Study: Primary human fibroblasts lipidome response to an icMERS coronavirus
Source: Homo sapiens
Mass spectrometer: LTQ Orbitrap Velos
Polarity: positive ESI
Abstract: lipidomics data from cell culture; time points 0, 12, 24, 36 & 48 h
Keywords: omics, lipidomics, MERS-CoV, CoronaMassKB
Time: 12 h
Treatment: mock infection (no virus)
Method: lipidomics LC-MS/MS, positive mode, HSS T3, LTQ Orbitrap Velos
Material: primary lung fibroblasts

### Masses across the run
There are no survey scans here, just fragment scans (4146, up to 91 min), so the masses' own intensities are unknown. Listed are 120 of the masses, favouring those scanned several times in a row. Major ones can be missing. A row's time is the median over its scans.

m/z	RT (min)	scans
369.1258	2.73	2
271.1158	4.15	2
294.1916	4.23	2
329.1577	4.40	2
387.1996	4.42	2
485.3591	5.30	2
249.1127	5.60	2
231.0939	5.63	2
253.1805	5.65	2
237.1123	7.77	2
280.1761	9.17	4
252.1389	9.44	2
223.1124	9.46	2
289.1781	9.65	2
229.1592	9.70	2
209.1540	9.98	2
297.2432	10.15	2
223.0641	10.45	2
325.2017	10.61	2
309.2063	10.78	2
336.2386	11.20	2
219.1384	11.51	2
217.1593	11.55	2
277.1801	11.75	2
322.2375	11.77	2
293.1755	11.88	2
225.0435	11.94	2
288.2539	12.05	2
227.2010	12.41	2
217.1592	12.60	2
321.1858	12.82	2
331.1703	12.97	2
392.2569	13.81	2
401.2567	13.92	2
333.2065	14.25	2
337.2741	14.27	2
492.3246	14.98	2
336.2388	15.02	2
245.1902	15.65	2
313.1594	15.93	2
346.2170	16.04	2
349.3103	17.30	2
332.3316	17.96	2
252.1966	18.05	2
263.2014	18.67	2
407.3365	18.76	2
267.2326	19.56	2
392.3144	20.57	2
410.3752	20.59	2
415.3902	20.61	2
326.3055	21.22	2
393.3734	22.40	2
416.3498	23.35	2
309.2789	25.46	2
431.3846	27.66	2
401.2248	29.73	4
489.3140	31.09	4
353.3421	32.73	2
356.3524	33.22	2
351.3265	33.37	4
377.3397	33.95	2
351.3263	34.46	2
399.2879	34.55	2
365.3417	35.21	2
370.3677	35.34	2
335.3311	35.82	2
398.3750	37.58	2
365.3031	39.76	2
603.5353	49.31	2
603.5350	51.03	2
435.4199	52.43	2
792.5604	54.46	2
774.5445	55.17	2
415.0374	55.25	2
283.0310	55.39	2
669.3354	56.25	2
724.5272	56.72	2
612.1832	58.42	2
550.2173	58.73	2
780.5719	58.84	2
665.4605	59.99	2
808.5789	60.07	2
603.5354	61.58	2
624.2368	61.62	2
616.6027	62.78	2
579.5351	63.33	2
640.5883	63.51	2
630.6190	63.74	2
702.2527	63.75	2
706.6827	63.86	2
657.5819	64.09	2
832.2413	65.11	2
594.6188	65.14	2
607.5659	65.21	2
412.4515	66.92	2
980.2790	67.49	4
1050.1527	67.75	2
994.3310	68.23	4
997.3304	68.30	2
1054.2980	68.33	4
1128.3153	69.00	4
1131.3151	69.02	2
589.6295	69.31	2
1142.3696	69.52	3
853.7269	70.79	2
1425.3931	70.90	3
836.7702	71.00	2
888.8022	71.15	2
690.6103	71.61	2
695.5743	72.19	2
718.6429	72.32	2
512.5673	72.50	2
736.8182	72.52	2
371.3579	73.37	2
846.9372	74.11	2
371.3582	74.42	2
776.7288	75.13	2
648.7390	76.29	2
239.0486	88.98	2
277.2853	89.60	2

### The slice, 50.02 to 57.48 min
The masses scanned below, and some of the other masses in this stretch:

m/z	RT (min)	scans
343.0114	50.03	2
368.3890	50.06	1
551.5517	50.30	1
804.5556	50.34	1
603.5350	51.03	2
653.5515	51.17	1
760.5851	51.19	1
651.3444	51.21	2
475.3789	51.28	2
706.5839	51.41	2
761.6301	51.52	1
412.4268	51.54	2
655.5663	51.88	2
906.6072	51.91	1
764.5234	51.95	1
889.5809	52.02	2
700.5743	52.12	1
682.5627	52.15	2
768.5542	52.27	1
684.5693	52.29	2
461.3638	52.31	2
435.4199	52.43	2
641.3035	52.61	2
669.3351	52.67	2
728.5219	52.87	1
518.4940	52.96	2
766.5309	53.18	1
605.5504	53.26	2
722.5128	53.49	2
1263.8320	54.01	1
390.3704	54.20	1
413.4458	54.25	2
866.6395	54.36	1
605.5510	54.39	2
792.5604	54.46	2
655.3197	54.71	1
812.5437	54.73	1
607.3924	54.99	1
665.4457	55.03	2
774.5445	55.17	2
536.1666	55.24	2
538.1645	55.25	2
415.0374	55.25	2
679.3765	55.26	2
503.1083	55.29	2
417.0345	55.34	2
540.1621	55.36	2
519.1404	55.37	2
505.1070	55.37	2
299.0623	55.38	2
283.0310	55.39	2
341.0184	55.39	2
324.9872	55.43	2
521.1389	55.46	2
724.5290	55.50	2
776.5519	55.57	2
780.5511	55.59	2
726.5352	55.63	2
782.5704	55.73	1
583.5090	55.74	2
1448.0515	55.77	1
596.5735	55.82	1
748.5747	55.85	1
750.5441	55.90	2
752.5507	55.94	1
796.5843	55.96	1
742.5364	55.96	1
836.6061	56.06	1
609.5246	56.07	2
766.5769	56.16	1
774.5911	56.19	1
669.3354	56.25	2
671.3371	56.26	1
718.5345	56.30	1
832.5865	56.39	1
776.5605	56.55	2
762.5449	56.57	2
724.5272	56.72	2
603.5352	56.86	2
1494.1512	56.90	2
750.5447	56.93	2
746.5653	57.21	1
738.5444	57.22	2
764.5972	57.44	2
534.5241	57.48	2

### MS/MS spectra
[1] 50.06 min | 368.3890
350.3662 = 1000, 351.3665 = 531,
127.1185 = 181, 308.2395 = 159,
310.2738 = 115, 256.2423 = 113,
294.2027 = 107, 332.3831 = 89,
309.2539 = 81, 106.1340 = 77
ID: Best ion formula, uncertain: C24H50NO+.

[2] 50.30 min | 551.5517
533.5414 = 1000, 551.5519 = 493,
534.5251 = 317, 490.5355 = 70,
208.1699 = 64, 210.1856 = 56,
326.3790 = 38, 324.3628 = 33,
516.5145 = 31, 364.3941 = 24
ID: Composition C35H71N2O2+; not identified further.
Peaks: 551.5519 = C35H71N2O2+ precursor; 534.5251 = C35H68NO2+; 533.5414 = C35H69N2O+; 490.5355 = C34H68N+; 210.1856 = C13H24NO+; 208.1699 = C13H22NO+

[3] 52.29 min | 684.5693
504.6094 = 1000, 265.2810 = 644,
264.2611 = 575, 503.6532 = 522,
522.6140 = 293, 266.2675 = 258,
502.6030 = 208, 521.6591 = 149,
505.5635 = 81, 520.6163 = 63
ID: Reads as inorganic or metal-containing ion.

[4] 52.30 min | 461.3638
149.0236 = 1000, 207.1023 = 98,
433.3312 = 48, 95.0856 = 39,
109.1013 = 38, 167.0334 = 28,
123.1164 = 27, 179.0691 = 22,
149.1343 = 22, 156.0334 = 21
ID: C29H49O4+; most likely C29H48O4 as [M+H]+. No structure assigned.
Peaks: 433.3312 = C27H45O4+; 207.1023 = C12H15O3+; 149.0236 = C8H5O3+
Chance of each structure for C29H48O4 [M+H]+: 1-O-decyl 2-O-undecyl benzene-1,2-dicarboxylate, CCCCCCCCCCCOC(=O)c1ccccc1C(=O)OCCCCCCCCCC 0.25; CCCCCCCCCCCCCCOC(=O)c1ccccc1C(=O)OC(C(C)C)C(C)C 0.04; 2-O-heptan-2-yl 1-O-tetradecyl benzene-1,2-dicarboxylate, CCCCCCCCCCCCCCOC(=O)c1ccccc1C(=O)OC(C)CCCCC 0.03; 1-O-decyl 2-O-(9-methyldecyl) benzene-1,2-dicarboxylate, CCCCCCCCCCOC(=O)c1ccccc1C(=O)OCCCCCCCCC(C)C 0.03; none of these 0.65

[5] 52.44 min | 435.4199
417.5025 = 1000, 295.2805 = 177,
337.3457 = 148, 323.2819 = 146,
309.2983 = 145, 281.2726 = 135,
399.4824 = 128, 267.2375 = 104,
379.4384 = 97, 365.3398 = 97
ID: Composition C29H55O2+; not identified further. A better scan would help confirm this. Much of the strong signal is not assigned to this ion.

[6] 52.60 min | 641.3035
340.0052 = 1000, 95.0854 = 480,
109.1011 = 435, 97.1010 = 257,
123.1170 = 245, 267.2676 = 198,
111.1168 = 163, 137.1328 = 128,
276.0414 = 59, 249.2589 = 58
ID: Small ions: 137.1328 C10H17+, 123.1170 C9H15+, 111.1168 C8H15+, 109.1011 C8H13+, 97.1010 C7H13+, 95.0854 C7H11+.

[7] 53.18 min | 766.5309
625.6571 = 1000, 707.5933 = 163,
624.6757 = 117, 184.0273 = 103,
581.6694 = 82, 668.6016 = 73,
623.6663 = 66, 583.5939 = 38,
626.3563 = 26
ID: Best ion formula, uncertain: C43H75NO8P+. The selected precursor is its M+2 isotope peak.

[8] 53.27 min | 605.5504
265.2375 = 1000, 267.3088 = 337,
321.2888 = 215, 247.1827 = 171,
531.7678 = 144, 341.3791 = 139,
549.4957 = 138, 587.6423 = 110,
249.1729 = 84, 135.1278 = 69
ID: Composition C39H73O4+; not identified further. A better scan would help confirm this. Much of the strong signal is not assigned to this ion.

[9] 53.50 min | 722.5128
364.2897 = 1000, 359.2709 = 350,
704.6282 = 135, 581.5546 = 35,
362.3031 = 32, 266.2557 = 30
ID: A weak lead: PE 36:4, C41H74NO8P, [M+H-H2O]+.
Peaks: 359.2709 = C20H40O3P+

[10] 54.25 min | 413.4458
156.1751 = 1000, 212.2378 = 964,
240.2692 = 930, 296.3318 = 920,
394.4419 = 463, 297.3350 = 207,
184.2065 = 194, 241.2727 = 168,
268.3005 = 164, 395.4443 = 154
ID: Formula candidates: C26H57N2O+, score 0.21. Small ions: 156.1751 C10H22N+.

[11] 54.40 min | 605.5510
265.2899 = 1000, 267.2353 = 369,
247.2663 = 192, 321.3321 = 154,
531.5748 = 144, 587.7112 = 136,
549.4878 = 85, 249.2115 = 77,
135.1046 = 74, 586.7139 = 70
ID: Best ion formula, uncertain: C39H73O4+.
Peaks: 549.4878 = C35H65O4+; 265.2899 = C19H37+
Chance of each structure for C39H72O4 [M+H]+: 9-[(9Z,12Z)-heptadeca-9,12-dienoyl]oxydocosanoic acid, CCCCC=CCC=CCCCCCCCC(=O)OC(CCCCCCCCCCCCC)CCCCCCCC(=O)O 0.14; none of these 0.86

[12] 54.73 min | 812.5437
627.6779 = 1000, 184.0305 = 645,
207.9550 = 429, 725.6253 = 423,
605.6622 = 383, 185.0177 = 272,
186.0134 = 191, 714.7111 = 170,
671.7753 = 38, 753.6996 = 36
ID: Best ion formula, uncertain: C44H79NO10P+. Much of the strong signal is not assigned to this ion.

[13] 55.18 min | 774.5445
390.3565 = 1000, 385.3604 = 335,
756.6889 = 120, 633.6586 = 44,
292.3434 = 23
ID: Probably PE 40:6, C45H78NO8P, as [M+H-H2O]+. A better scan would help confirm this.
Peaks: 390.3565 = C22H48NO4+

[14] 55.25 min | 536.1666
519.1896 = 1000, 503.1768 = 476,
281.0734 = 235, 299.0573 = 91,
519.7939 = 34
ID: Reads as siloxane background ion. A better scan would help confirm this.

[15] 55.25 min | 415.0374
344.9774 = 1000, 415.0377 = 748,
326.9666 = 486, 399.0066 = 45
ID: Reads as inorganic or metal-containing ion.

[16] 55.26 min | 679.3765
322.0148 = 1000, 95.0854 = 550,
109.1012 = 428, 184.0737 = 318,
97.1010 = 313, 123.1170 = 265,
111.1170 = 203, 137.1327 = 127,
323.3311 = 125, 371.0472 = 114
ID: Small ions: 137.1327 C10H17+, 123.1170 C9H15+, 111.1170 C8H15+, 109.1012 C8H13+, 97.1010 C7H13+, 95.0854 C7H11+.

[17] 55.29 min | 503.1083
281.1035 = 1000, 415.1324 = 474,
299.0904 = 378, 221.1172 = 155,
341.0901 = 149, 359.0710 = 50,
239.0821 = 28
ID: Reads as siloxane background ion. A better scan would help confirm this.

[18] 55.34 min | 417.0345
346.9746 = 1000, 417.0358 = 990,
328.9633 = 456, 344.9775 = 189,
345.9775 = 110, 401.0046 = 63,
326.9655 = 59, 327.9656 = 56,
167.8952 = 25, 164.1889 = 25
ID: Reads as inorganic or metal-containing ion.

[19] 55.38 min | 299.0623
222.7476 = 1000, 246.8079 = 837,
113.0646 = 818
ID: Best ion formula, uncertain: C12H16N2O3PS+. A better scan would help confirm this.

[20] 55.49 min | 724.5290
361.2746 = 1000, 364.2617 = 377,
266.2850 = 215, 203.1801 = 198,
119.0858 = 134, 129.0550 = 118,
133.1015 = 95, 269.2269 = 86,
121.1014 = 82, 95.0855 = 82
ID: Composition C41H75NO7P+; not identified further.
Peaks: 364.2617 = C18H39NO4P+; 361.2746 = C23H37O3+; 269.2269 = C20H29+; 266.2850 = C18H36N+; 203.1801 = C15H23+; 133.1015 = C10H13+; 129.0550 = C6H9O3+; 121.1014 = C9H13+; 119.0858 = C9H11+; 95.0855 = C7H11+

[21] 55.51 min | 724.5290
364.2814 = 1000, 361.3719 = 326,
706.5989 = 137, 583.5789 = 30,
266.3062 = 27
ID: Composition C41H75NO7P+; not identified further. A better scan would help confirm this.

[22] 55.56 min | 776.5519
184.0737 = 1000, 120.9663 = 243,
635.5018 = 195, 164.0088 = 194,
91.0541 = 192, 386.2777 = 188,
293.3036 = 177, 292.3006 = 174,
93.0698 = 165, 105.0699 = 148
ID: Small ions: 105.0699 C8H9+, 93.0698 C7H9+, 91.0541 C7H7+.

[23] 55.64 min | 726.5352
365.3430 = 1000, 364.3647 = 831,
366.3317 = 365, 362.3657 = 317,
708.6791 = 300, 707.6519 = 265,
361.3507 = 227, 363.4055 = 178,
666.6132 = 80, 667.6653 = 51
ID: Best ion formula, uncertain: C41H75NO7P+. The selected precursor is its M+2 isotope peak.

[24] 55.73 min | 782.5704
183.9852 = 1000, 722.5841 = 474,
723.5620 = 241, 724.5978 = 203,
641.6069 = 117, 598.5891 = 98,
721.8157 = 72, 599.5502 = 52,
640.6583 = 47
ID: Best ion formula, uncertain: C44H81NO8P+. Much of the strong signal is not assigned to this ion.

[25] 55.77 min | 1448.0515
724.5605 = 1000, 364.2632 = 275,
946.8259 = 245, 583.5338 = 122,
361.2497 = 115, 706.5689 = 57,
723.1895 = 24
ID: Composition C82H149N2O14P2+; not identified further. Another ion of the same compound would help confirm this. Much of the strong signal is not assigned to this ion.

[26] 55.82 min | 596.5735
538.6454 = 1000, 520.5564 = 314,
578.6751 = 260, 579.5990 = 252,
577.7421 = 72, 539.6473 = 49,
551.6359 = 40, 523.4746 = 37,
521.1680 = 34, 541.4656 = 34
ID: Reads as inorganic or metal-containing ion.

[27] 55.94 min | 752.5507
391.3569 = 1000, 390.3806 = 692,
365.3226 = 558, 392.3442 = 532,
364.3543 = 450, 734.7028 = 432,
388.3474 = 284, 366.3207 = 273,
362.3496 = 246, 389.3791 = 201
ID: Composition C43H77NO7P+; not identified further. The selected precursor is its M+2 isotope peak.

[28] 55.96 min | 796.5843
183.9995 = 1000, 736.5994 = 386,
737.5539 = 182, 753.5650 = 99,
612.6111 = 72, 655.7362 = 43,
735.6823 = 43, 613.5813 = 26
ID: Best ion formula, uncertain: C45H83NO8P+. A better scan would help confirm this.

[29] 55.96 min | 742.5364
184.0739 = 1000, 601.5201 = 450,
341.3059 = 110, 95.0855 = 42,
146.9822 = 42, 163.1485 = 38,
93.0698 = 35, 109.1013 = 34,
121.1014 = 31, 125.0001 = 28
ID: Best ion formula, uncertain: C41H77NO8P+.
Peaks: 601.5201 = C39H69O4+; 341.3059 = C21H41O3+; 184.0739 = C5H15NO4P+; 95.0855 = C7H11+

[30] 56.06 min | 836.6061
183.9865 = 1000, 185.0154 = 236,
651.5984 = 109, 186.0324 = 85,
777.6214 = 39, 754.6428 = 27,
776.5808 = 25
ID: Best ion formula, uncertain: C48H85NO8P+. The selected precursor is its M+2 isotope peak.

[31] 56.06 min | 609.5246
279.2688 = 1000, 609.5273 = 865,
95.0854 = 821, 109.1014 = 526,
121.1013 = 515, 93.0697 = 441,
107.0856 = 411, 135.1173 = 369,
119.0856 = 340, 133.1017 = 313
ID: Formula C41H68O3 ([M+H]+), rings plus double bonds: 8. No structure assigned.
Peaks: 609.5273 = C41H69O3+ precursor; 279.2688 = C19H35O+; 135.1173 = C10H15+; 133.1017 = C10H13+; 121.1013 = C9H13+; 119.0856 = C9H11+; 109.1014 = C8H13+; 107.0856 = C8H11+; 95.0854 = C7H11+; 93.0697 = C7H9+

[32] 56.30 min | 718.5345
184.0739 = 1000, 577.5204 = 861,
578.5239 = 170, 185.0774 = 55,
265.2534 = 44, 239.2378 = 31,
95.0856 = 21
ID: Composition C39H77NO8P+; not identified further. Class: Glycerophospholipids.
Peaks: 577.5204 = C37H69O4+; 265.2534 = C18H33O+; 184.0739 = C5H15NO4P+

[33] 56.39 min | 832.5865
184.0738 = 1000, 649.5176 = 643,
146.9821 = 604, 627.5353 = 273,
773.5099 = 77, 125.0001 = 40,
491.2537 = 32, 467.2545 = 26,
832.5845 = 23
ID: Composition C46H84NNaO8P+; not identified further.
Peaks: 832.5845 = C46H84NNaO8P+ precursor; 773.5099 = C43H75NaO8P+; 146.9821 = C2H5NaO4P+

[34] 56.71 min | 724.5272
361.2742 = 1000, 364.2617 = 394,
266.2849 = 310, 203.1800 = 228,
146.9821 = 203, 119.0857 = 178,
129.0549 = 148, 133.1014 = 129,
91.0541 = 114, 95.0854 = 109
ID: Composition C41H75NO7P+; not identified further.
Peaks: 364.2617 = C18H39NO4P+; 361.2742 = C23H37O3+; 266.2849 = C18H36N+; 203.1800 = C15H23+; 133.1014 = C10H13+; 129.0549 = C6H9O3+; 119.0857 = C9H11+; 95.0854 = C7H11+; 91.0541 = C7H7+

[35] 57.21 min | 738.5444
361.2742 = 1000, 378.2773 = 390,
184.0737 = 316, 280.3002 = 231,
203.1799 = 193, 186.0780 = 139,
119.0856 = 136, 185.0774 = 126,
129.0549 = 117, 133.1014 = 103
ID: Composition C42H77NO7P+; not identified further. Class: Glycerophospholipids.
Peaks: 378.2773 = C19H41NO4P+; 361.2742 = C23H37O3+; 280.3002 = C19H38N+; 203.1799 = C15H23+; 184.0737 = C5H15NO4P+; 133.1014 = C10H13+; 129.0549 = C6H9O3+; 119.0856 = C9H11+

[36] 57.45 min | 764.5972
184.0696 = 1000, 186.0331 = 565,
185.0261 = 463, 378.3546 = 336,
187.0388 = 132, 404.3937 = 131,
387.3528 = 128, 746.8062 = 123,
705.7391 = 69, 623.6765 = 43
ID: Best ion formula, uncertain: C45H83NO6P+. Much of the strong signal is not assigned to this ion.

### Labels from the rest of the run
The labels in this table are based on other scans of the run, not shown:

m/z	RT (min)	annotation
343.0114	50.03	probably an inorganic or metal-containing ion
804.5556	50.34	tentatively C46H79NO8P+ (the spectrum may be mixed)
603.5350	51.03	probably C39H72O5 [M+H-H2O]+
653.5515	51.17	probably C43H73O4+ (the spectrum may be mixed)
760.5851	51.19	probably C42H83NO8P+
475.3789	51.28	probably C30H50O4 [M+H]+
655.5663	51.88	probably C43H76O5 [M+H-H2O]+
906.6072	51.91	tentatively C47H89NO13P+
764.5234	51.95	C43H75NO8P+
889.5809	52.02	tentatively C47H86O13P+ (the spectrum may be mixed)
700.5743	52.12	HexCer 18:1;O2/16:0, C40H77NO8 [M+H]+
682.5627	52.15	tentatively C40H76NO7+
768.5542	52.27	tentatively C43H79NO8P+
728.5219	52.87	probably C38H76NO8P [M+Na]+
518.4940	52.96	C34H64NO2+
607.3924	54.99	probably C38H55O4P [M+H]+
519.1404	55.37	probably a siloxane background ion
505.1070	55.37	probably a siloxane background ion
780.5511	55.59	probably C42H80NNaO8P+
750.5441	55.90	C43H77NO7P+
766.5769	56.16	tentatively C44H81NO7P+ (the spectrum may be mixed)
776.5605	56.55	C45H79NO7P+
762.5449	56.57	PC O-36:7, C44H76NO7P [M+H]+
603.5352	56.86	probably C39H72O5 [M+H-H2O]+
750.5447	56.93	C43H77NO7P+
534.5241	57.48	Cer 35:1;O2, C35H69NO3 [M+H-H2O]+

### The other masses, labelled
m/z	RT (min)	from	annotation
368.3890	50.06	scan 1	tentatively C24H50NO+
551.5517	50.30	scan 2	C35H71N2O2+
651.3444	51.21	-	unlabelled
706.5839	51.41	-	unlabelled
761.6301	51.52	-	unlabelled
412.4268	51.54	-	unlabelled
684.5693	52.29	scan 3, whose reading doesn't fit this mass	unlabelled
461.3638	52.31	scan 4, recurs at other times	probably C29H48O4 [M+H]+ (perhaps background, or a peak's tail)
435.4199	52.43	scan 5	probably C29H55O2+ (the spectrum may be mixed)
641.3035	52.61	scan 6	unlabelled
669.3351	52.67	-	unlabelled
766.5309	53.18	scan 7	perhaps an isotope peak of C43H75NO8P+
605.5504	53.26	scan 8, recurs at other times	probably C39H73O4+ (the spectrum may be mixed) (perhaps background, or a peak's tail)
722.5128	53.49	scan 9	tentatively PE 36:4, C41H74NO8P [M+H-H2O]+
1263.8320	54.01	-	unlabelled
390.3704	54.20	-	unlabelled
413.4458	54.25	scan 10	unlabelled
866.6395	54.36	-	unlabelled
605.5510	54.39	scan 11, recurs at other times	tentatively C39H73O4+ (perhaps background, or a peak's tail)
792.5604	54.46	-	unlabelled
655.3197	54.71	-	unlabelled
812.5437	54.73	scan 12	tentatively C44H79NO10P+ (the spectrum may be mixed)
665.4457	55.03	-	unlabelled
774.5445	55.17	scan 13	likely PE 40:6, C45H78NO8P [M+H-H2O]+
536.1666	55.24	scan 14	probably a siloxane background ion
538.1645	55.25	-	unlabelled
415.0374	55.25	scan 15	probably an inorganic or metal-containing ion
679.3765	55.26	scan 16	unlabelled
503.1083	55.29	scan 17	probably a siloxane background ion
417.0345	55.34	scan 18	probably an inorganic or metal-containing ion
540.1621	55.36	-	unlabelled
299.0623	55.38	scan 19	tentatively C12H16N2O3PS+
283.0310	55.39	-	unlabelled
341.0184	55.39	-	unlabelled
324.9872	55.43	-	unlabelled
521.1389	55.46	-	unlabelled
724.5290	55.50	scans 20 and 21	C41H75NO7P+
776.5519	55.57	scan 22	unlabelled
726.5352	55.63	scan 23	perhaps an isotope peak of C41H75NO7P+
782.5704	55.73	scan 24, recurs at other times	tentatively C44H81NO8P+ (the spectrum may be mixed) (perhaps background, or a peak's tail)
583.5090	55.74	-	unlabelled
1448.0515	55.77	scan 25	probably C82H149N2O14P2+ (the spectrum may be mixed)
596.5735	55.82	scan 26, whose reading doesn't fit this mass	unlabelled
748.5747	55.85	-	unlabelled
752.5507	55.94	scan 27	perhaps an isotope peak of C43H77NO7P+
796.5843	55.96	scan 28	tentatively C45H83NO8P+
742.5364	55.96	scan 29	tentatively C41H77NO8P+
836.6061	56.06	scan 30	perhaps an isotope peak of C48H85NO8P+
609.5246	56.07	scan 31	probably C41H68O3 [M+H]+
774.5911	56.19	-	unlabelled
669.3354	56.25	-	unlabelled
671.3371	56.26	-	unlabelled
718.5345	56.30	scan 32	C39H77NO8P+
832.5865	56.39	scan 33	C46H84NNaO8P+
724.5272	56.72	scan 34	C41H75NO7P+
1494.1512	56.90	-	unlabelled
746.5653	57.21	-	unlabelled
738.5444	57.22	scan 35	C42H77NO7P+
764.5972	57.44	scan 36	tentatively C45H83NO6P+ (the spectrum may be mixed)